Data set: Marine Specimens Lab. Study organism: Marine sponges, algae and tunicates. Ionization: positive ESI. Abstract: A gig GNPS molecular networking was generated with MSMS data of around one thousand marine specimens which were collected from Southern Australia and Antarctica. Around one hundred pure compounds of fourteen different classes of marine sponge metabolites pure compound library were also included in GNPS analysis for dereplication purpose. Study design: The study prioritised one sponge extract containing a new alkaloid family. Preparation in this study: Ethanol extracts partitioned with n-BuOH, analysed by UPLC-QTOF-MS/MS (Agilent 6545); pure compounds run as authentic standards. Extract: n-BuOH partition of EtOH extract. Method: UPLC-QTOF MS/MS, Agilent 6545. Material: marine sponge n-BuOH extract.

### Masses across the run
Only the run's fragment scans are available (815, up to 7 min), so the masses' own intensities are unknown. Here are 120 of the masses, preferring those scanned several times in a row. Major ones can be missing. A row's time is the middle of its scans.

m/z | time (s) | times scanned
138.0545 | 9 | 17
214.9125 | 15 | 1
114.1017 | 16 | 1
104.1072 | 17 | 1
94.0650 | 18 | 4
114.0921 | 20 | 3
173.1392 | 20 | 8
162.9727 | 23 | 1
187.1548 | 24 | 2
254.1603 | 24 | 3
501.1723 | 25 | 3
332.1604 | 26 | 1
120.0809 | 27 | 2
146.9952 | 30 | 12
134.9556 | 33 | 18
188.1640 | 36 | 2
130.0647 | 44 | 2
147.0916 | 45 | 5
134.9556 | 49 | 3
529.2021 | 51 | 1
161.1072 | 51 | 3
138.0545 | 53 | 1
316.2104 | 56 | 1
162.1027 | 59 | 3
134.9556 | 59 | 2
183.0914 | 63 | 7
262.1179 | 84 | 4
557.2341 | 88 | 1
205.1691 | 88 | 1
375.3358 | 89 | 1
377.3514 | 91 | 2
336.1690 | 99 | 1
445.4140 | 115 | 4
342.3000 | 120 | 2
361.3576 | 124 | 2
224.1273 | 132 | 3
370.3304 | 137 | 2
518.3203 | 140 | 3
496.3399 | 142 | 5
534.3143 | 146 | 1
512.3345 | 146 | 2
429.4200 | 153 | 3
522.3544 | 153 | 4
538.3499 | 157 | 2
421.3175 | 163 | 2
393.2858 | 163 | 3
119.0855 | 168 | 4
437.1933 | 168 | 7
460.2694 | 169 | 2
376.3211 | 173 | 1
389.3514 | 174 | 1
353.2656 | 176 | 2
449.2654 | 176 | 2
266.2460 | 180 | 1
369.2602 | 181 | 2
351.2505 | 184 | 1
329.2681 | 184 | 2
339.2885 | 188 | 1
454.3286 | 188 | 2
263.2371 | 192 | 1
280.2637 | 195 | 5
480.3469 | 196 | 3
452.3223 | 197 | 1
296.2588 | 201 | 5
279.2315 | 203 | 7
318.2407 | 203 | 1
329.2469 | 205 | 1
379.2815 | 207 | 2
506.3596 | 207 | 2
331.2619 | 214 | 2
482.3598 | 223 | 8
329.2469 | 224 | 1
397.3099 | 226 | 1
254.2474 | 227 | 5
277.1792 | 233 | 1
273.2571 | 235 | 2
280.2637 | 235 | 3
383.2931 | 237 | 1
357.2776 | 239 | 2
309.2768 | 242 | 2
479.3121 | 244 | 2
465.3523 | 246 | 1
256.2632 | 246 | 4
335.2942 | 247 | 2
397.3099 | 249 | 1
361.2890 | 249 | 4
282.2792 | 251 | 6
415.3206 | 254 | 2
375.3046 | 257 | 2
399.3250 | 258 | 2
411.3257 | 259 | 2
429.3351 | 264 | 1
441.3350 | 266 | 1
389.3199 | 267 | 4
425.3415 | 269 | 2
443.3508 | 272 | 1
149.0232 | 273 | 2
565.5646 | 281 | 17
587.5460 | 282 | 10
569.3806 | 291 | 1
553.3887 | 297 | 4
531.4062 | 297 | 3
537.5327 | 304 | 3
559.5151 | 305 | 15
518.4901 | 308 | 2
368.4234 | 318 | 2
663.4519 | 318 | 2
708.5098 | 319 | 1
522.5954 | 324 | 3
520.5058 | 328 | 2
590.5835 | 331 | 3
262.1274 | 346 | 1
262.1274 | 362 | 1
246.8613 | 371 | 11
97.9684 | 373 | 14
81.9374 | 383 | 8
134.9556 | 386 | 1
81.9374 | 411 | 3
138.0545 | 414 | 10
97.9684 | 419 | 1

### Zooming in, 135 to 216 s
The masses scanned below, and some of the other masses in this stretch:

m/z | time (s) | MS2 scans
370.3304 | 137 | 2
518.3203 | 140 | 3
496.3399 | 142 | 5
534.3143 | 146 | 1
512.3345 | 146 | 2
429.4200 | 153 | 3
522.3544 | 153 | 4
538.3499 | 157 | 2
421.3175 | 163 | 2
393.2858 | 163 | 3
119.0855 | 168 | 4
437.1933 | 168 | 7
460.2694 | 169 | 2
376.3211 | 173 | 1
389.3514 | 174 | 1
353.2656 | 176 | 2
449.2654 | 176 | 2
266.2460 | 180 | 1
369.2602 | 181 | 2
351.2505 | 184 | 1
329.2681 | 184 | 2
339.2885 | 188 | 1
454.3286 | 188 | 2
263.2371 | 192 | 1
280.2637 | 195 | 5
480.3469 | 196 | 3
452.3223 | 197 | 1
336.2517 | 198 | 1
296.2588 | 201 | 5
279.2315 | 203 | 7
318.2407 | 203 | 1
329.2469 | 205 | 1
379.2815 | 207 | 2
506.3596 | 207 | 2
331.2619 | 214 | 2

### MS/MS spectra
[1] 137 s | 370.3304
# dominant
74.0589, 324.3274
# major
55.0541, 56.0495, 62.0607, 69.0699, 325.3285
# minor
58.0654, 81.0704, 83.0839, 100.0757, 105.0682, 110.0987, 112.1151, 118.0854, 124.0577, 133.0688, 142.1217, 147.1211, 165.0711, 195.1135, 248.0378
C22H44NO3+; most likely C22H43NO3 as [M+H]+. No structure assigned.
Chance of each structure for C22H43NO3 [M+H]+: CCCCCCCCC=CCCCCCCCCC(NCCO)C(=O)O (in silico): 5%; 3-hydroxy-2-[[(Z)-octadec-9-enyl]amino]butanoic acid, CCCCCCCCC=CCCCCCCCCNC(C(=O)O)C(C)O: 4%; CCCCCCCCC=CCCCCCCCCN(CCO)CC(=O)O (in silico): 3%; not listed: 88%
Peaks: m/z 55.0541 C4H7+; m/z 56.0495 C3H6N+; m/z 58.0654 C3H8N+; m/z 62.0607 C2H8NO+; m/z 69.0699 C5H9+; m/z 74.0589 C3H8NO+; m/z 81.0704 C6H9+; m/z 83.0839 C6H11+; m/z 100.0757 C5H10NO+; m/z 105.0682 C8H9+; m/z 118.0854 C5H12NO2+; m/z 142.1217 C8H16NO+; m/z 324.3274 C21H42NO+ loss of CH2O2

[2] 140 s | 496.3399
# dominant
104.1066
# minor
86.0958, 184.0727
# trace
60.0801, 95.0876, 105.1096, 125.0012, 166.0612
Tentative: LPC 16:0 (C24H51NO7P, [M]+).
Peaks: m/z 60.0801 C3H10N+; m/z 86.0958 C5H12N+; m/z 104.1066 C5H14NO+; m/z 184.0727 C5H15NO4P+

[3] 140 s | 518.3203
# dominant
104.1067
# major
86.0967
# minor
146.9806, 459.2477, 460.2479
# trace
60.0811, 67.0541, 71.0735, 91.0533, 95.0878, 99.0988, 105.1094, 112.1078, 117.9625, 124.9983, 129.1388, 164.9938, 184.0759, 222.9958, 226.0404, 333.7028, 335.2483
C24H50NO7P, [M+Na]+: LPC 16:0 or an isomer (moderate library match).
Peaks: m/z 60.0811 C3H10N+; m/z 67.0541 C5H7+; m/z 86.0967 C5H12N+; m/z 104.1067 C5H14NO+; m/z 146.9806 C2H5NaO4P+; m/z 184.0759 C12H10NO+; m/z 459.2477 C21H41NaO7P+ loss of C3H9N

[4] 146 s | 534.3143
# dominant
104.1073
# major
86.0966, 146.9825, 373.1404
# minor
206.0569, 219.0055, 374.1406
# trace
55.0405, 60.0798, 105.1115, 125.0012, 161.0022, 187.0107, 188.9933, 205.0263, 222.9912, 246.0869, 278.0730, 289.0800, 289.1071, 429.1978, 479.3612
Tentatively the lipid LPC 16:0;O (C24H50NO8P, [M+Na]+). Another ion of the same compound would help confirm this.
Peaks: m/z 60.0798 C3H10N+; m/z 86.0966 C5H12N+; m/z 104.1073 C5H14NO+

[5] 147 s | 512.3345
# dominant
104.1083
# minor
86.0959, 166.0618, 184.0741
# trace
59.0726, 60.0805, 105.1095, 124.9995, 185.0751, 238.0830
Comes out with scan 4, and together they fit one molecule, C24H50NO8P, as [M+Na]+ there and [M+H]+ here. Tentatively the lipid LPC 16:0;O (C24H50NO8P, [M+H]+).
Peaks: m/z 60.0805 C3H10N+; m/z 86.0959 C5H12N+; m/z 104.1083 C5H14NO+; m/z 124.9995 C2H6O4P+; m/z 166.0618 C5H13NO3P+; m/z 238.0830 C8H17NO5P+

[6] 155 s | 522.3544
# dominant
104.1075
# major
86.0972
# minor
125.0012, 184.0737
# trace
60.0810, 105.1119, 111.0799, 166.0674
Ion formula C26H53NO7P+; adduct and structure open.
Peaks: m/z 60.0810 C3H10N+; m/z 86.0972 C5H12N+; m/z 104.1075 C5H14NO+; m/z 184.0737 C5H15NO4P+

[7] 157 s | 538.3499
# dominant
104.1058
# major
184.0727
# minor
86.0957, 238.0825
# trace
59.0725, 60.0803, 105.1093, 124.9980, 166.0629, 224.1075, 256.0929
Probably LPC 18:1;O, C26H52NO8P, as [M+H]+.
Peaks: m/z 60.0803 C3H10N+; m/z 86.0957 C5H12N+; m/z 104.1058 C5H14NO+; m/z 166.0629 C5H13NO3P+; m/z 184.0727 C5H15NO4P+; m/z 238.0825 C8H17NO5P+; m/z 256.0929 C8H19NO6P+

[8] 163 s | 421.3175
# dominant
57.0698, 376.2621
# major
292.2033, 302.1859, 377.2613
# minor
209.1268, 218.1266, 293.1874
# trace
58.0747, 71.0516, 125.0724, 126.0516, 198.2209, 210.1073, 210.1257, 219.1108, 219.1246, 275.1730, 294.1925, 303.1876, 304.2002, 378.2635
Ion formula probably C23H41N4O3+.
Peaks: m/z 57.0698 C4H9+; m/z 209.1268 C11H17N2O2+; m/z 210.1257 C15H16N+; m/z 218.1266 C12H16N3O+; m/z 219.1108 C12H15N2O2+; m/z 219.1246 C11H15N4O+; m/z 275.1730 C16H23N2O2+; m/z 293.1874 C16H25N2O3+; m/z 376.2621 C21H34N3O3+ loss of C2H7N

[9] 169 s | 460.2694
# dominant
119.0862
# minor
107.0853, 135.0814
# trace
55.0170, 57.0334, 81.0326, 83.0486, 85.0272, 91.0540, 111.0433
Small ions: 119.0862 C9H11+, 57.0334 C3H5O+.

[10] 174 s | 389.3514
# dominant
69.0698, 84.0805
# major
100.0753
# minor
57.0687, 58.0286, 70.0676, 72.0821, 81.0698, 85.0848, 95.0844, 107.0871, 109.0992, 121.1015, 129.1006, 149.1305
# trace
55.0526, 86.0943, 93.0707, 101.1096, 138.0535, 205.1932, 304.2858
Ion formula C25H45N2O+; adduct and structure open. Likely class: Prenol lipids.
Peaks: m/z 57.0687 C4H9+; m/z 58.0286 C2H4NO+; m/z 69.0698 C5H9+; m/z 72.0821 C4H10N+; m/z 81.0698 C6H9+; m/z 84.0805 C5H10N+; m/z 93.0707 C7H9+; m/z 95.0844 C7H11+; m/z 100.0753 C5H10NO+; m/z 121.1015 C9H13+; m/z 205.1932 C15H25+

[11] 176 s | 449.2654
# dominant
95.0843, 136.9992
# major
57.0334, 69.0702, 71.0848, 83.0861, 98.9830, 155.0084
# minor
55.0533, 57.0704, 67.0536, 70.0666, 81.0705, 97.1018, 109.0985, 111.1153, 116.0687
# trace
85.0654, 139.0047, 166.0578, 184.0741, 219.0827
Small ions: 111.1153 C8H15+, 97.1018 C7H13+, 83.0861 C6H11+, 81.0705 C6H9+, 71.0848 C5H11+, 70.0666 C4H8N+, 69.0702 C5H9+, 57.0704 C4H9+, 57.0334 C3H5O+, 55.0533 C4H7+.

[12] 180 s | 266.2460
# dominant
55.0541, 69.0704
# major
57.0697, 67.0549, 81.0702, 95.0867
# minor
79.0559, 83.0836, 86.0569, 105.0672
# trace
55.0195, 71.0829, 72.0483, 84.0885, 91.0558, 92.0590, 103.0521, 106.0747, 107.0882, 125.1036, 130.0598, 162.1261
Ranked ion formulas (unconfirmed): C17H32NO+, score 0.72. Under C17H32NO+: fragment formulas: 95.0867 C7H11+, 81.0702 C6H9+, 69.0704 C5H9+, 67.0549 C5H7+, 57.0697 C4H9+, 55.0541 C4H7+.

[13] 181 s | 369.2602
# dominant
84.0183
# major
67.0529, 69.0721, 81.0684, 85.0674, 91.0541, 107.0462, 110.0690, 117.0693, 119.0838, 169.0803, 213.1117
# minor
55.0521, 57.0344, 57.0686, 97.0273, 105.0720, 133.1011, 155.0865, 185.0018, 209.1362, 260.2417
Small ions: 133.1011 C10H13+, 91.0541 C7H7+, 57.0686 C4H9+, 57.0344 C3H5O+. Often a marker: 91.0541 (benzyl or tropylium); isomers are possible.

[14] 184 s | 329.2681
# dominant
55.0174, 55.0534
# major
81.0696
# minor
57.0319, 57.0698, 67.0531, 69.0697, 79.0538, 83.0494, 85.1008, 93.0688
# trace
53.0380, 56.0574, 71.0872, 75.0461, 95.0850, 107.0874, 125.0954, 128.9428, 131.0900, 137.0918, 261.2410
C19H37O4+; most likely C19H36O4 as [M+H]+. No structure assigned.
Peaks: m/z 53.0380 C4H5+; m/z 55.0174 C3H3O+; m/z 55.0534 C4H7+; m/z 57.0319 C3H5O+; m/z 57.0698 C4H9+; m/z 67.0531 C5H7+; m/z 69.0697 C5H9+; m/z 79.0538 C6H7+; m/z 81.0696 C6H9+; m/z 83.0494 C5H7O+; m/z 85.1008 C6H13+; m/z 93.0688 C7H9+; m/z 95.0850 C7H11+; m/z 125.0954 C8H13O+

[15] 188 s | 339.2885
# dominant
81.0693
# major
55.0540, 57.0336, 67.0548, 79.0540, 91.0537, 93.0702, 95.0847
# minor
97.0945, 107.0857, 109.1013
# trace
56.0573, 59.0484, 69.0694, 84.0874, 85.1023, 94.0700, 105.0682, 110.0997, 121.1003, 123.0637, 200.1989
Ion formula C21H39O3+; adduct and structure open.
Peaks: m/z 55.0540 C4H7+; m/z 57.0336 C3H5O+; m/z 59.0484 C3H7O+; m/z 67.0548 C5H7+; m/z 69.0694 C5H9+; m/z 79.0540 C6H7+; m/z 81.0693 C6H9+; m/z 85.1023 C6H13+; m/z 91.0537 C7H7+; m/z 93.0702 C7H9+; m/z 95.0847 C7H11+; m/z 107.0857 C8H11+; m/z 109.1013 C8H13+; m/z 121.1003 C9H13+

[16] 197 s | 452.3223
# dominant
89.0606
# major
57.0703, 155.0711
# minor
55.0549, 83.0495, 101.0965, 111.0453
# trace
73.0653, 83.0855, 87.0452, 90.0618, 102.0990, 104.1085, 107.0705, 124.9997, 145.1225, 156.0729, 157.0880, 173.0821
Tentatively Bis[2-(2-butoxyethoxy)ethyl] hexandioate, CCCCOCCOCCOC(=O)CCCCC(=O)OCCOCCOCCCC (C22H42O8, [M+NH4]+).
Chance of each structure for C22H42O8 [M+NH4]+: Bis[2-(2-butoxyethoxy)ethyl] hexandioate, CCCCOCCOCCOC(=O)CCCCC(=O)OCCOCCOCCCC: 68%; bis[2-(2-butoxyethoxy)ethyl] 2-propylpropanedioate, CCCCOCCOCCOC(=O)C(CCC)C(=O)OCCOCCOCCCC: 3%; not listed: 29%
Peaks: m/z 55.0549 C4H7+; m/z 57.0703 C4H9+; m/z 73.0653 C4H9O+; m/z 83.0495 C5H7O+; m/z 87.0452 C4H7O2+; m/z 89.0606 C4H9O2+; m/z 101.0965 C6H13O+; m/z 107.0705 C4H11O3+; m/z 111.0453 C6H7O2+; m/z 145.1225 C8H17O2+; m/z 155.0711 C8H11O3+; m/z 173.0821 C8H13O4+

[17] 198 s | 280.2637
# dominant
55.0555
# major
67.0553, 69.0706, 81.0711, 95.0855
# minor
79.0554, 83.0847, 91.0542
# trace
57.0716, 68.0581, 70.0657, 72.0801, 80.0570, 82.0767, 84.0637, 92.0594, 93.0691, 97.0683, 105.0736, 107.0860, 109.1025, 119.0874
Ion formula C18H34NO+; adduct and structure open.
Peaks: m/z 55.0555 C4H7+; m/z 67.0553 C5H7+; m/z 69.0706 C5H9+; m/z 70.0657 C4H8N+; m/z 72.0801 C4H10N+; m/z 79.0554 C6H7+; m/z 81.0711 C6H9+; m/z 83.0847 C6H11+; m/z 91.0542 C7H7+; m/z 93.0691 C7H9+; m/z 95.0855 C7H11+; m/z 107.0860 C8H11+; m/z 109.1025 C8H13+

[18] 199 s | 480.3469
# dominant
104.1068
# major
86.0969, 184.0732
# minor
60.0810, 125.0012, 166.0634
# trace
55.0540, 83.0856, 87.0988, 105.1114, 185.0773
Ion formula C24H51NO6P+; adduct and structure open.
Peaks: m/z 55.0540 C4H7+; m/z 60.0810 C3H10N+; m/z 83.0856 C6H11+; m/z 86.0969 C5H12N+; m/z 104.1068 C5H14NO+; m/z 184.0732 C5H15NO4P+

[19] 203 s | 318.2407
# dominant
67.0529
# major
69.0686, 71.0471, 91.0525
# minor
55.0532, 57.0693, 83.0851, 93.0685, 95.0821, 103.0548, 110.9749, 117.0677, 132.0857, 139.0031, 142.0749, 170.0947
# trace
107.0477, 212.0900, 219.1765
Ion formula C18H33NNaO2+; adduct and structure open. Another ion of the same compound would help confirm this.
Peaks: m/z 55.0532 C4H7+; m/z 57.0693 C4H9+; m/z 69.0686 C5H9+; m/z 83.0851 C6H11+; m/z 103.0548 C8H7+

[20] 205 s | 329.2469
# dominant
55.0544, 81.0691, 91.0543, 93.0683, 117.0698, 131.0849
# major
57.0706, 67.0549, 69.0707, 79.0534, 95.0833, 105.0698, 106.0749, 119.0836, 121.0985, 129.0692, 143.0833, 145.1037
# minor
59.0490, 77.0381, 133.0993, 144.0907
C22H33O2+; most likely C22H32O2 as [M+H]+. No structure assigned.
Peaks: m/z 55.0544 C4H7+; m/z 57.0706 C4H9+; m/z 59.0490 C3H7O+; m/z 67.0549 C5H7+; m/z 69.0707 C5H9+; m/z 77.0381 C6H5+; m/z 79.0534 C6H7+; m/z 81.0691 C6H9+; m/z 91.0543 C7H7+; m/z 93.0683 C7H9+; m/z 105.0698 C8H9+; m/z 117.0698 C9H9+; m/z 129.0692 C10H9+; m/z 131.0849 C10H11+

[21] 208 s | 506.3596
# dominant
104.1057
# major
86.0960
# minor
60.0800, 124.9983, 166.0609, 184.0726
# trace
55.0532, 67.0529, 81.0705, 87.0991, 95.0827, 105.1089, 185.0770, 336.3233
Probably LPC O-18:2, C26H52NO6P, as [M+H]+.
Peaks: m/z 60.0800 C3H10N+; m/z 67.0529 C5H7+; m/z 81.0705 C6H9+; m/z 86.0960 C5H12N+; m/z 104.1057 C5H14NO+; m/z 124.9983 C2H6O4P+; m/z 184.0726 C5H15NO4P+; m/z 336.3233 C22H42NO+

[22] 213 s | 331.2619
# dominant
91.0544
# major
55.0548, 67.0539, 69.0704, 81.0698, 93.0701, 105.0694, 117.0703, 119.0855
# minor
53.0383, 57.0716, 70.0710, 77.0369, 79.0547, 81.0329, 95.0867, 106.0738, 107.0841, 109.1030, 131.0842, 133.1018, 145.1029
C22H35O2+; most likely C22H34O2 as [M+H]+. No structure assigned.
Peaks: m/z 53.0383 C4H5+; m/z 55.0548 C4H7+; m/z 67.0539 C5H7+; m/z 69.0704 C5H9+; m/z 79.0547 C6H7+; m/z 81.0329 C5H5O+; m/z 81.0698 C6H9+; m/z 91.0544 C7H7+; m/z 93.0701 C7H9+; m/z 95.0867 C7H11+; m/z 105.0694 C8H9+; m/z 107.0841 C8H11+; m/z 117.0703 C9H9+; m/z 119.0855 C9H11+; m/z 131.0842 C10H11+; m/z 133.1018 C10H13+

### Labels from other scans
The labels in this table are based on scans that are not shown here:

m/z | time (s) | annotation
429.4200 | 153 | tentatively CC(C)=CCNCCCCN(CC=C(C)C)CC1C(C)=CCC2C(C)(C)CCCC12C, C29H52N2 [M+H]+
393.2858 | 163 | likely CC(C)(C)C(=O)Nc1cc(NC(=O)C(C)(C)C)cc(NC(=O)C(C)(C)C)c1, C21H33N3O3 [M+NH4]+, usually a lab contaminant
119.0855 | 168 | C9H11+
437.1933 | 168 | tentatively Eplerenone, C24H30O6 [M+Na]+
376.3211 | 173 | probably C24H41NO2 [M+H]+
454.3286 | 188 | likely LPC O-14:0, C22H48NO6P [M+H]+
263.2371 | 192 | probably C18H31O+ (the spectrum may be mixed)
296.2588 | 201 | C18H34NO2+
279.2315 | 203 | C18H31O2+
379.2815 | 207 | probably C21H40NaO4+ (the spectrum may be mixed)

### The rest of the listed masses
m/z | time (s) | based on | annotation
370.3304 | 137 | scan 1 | probably C22H43NO3 [M+H]+
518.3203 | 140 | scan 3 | tentatively LPC 16:0 or an isomer, C24H50NO7P [M+Na]+
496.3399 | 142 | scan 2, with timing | tentatively LPC 16:0 or an isomer, C24H51NO7P [M]+, though it may just be [M+H]+ of the molecule that gives 518.3203 (tentatively LPC 16:0 or an isomer)
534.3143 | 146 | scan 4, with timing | probably [M+Na]+ of the molecule that gives 512.3345 (tentatively LPC 16:0;O)
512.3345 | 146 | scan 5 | tentatively LPC 16:0;O, C24H50NO8P [M+H]+
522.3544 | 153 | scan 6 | C26H53NO7P+
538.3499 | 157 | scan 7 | likely LPC 18:1;O, C26H52NO8P [M+H]+
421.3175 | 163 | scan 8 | tentatively C23H41N4O3+
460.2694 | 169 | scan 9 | unknown
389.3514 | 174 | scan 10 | C25H45N2O+
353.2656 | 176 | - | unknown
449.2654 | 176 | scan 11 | unknown
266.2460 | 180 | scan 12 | unknown
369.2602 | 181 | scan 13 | unknown
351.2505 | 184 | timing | probably [M+Na]+ of the molecule that gives 329.2681 (C19H36O4)
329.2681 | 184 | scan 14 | probably C19H36O4 [M+H]+
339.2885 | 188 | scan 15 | C21H39O3+
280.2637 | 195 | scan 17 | C18H34NO+
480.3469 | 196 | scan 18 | C24H51NO6P+
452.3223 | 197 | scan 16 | tentatively Bis[2-(2-butoxyethoxy)ethyl] hexandioate, C22H42O8 [M+NH4]+, usually a lab contaminant
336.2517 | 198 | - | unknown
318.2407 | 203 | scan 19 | probably C18H33NNaO2+
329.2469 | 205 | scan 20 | probably C22H32O2 [M+H]+
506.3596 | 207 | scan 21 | likely LPC O-18:2, C26H52NO6P [M+H]+
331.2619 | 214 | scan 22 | probably C22H34O2 [M+H]+

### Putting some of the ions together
- At 146 s, 2 masses probably come from one molecule, tentatively LPC 16:0;O (C24H50NO8P): 512.3345 [M+H]+ and 534.3143 [M+Na]+.
- At 184 s, 2 masses probably come from one molecule, C19H36O4: 329.2681 [M+H]+ and 351.2505 [M+Na]+.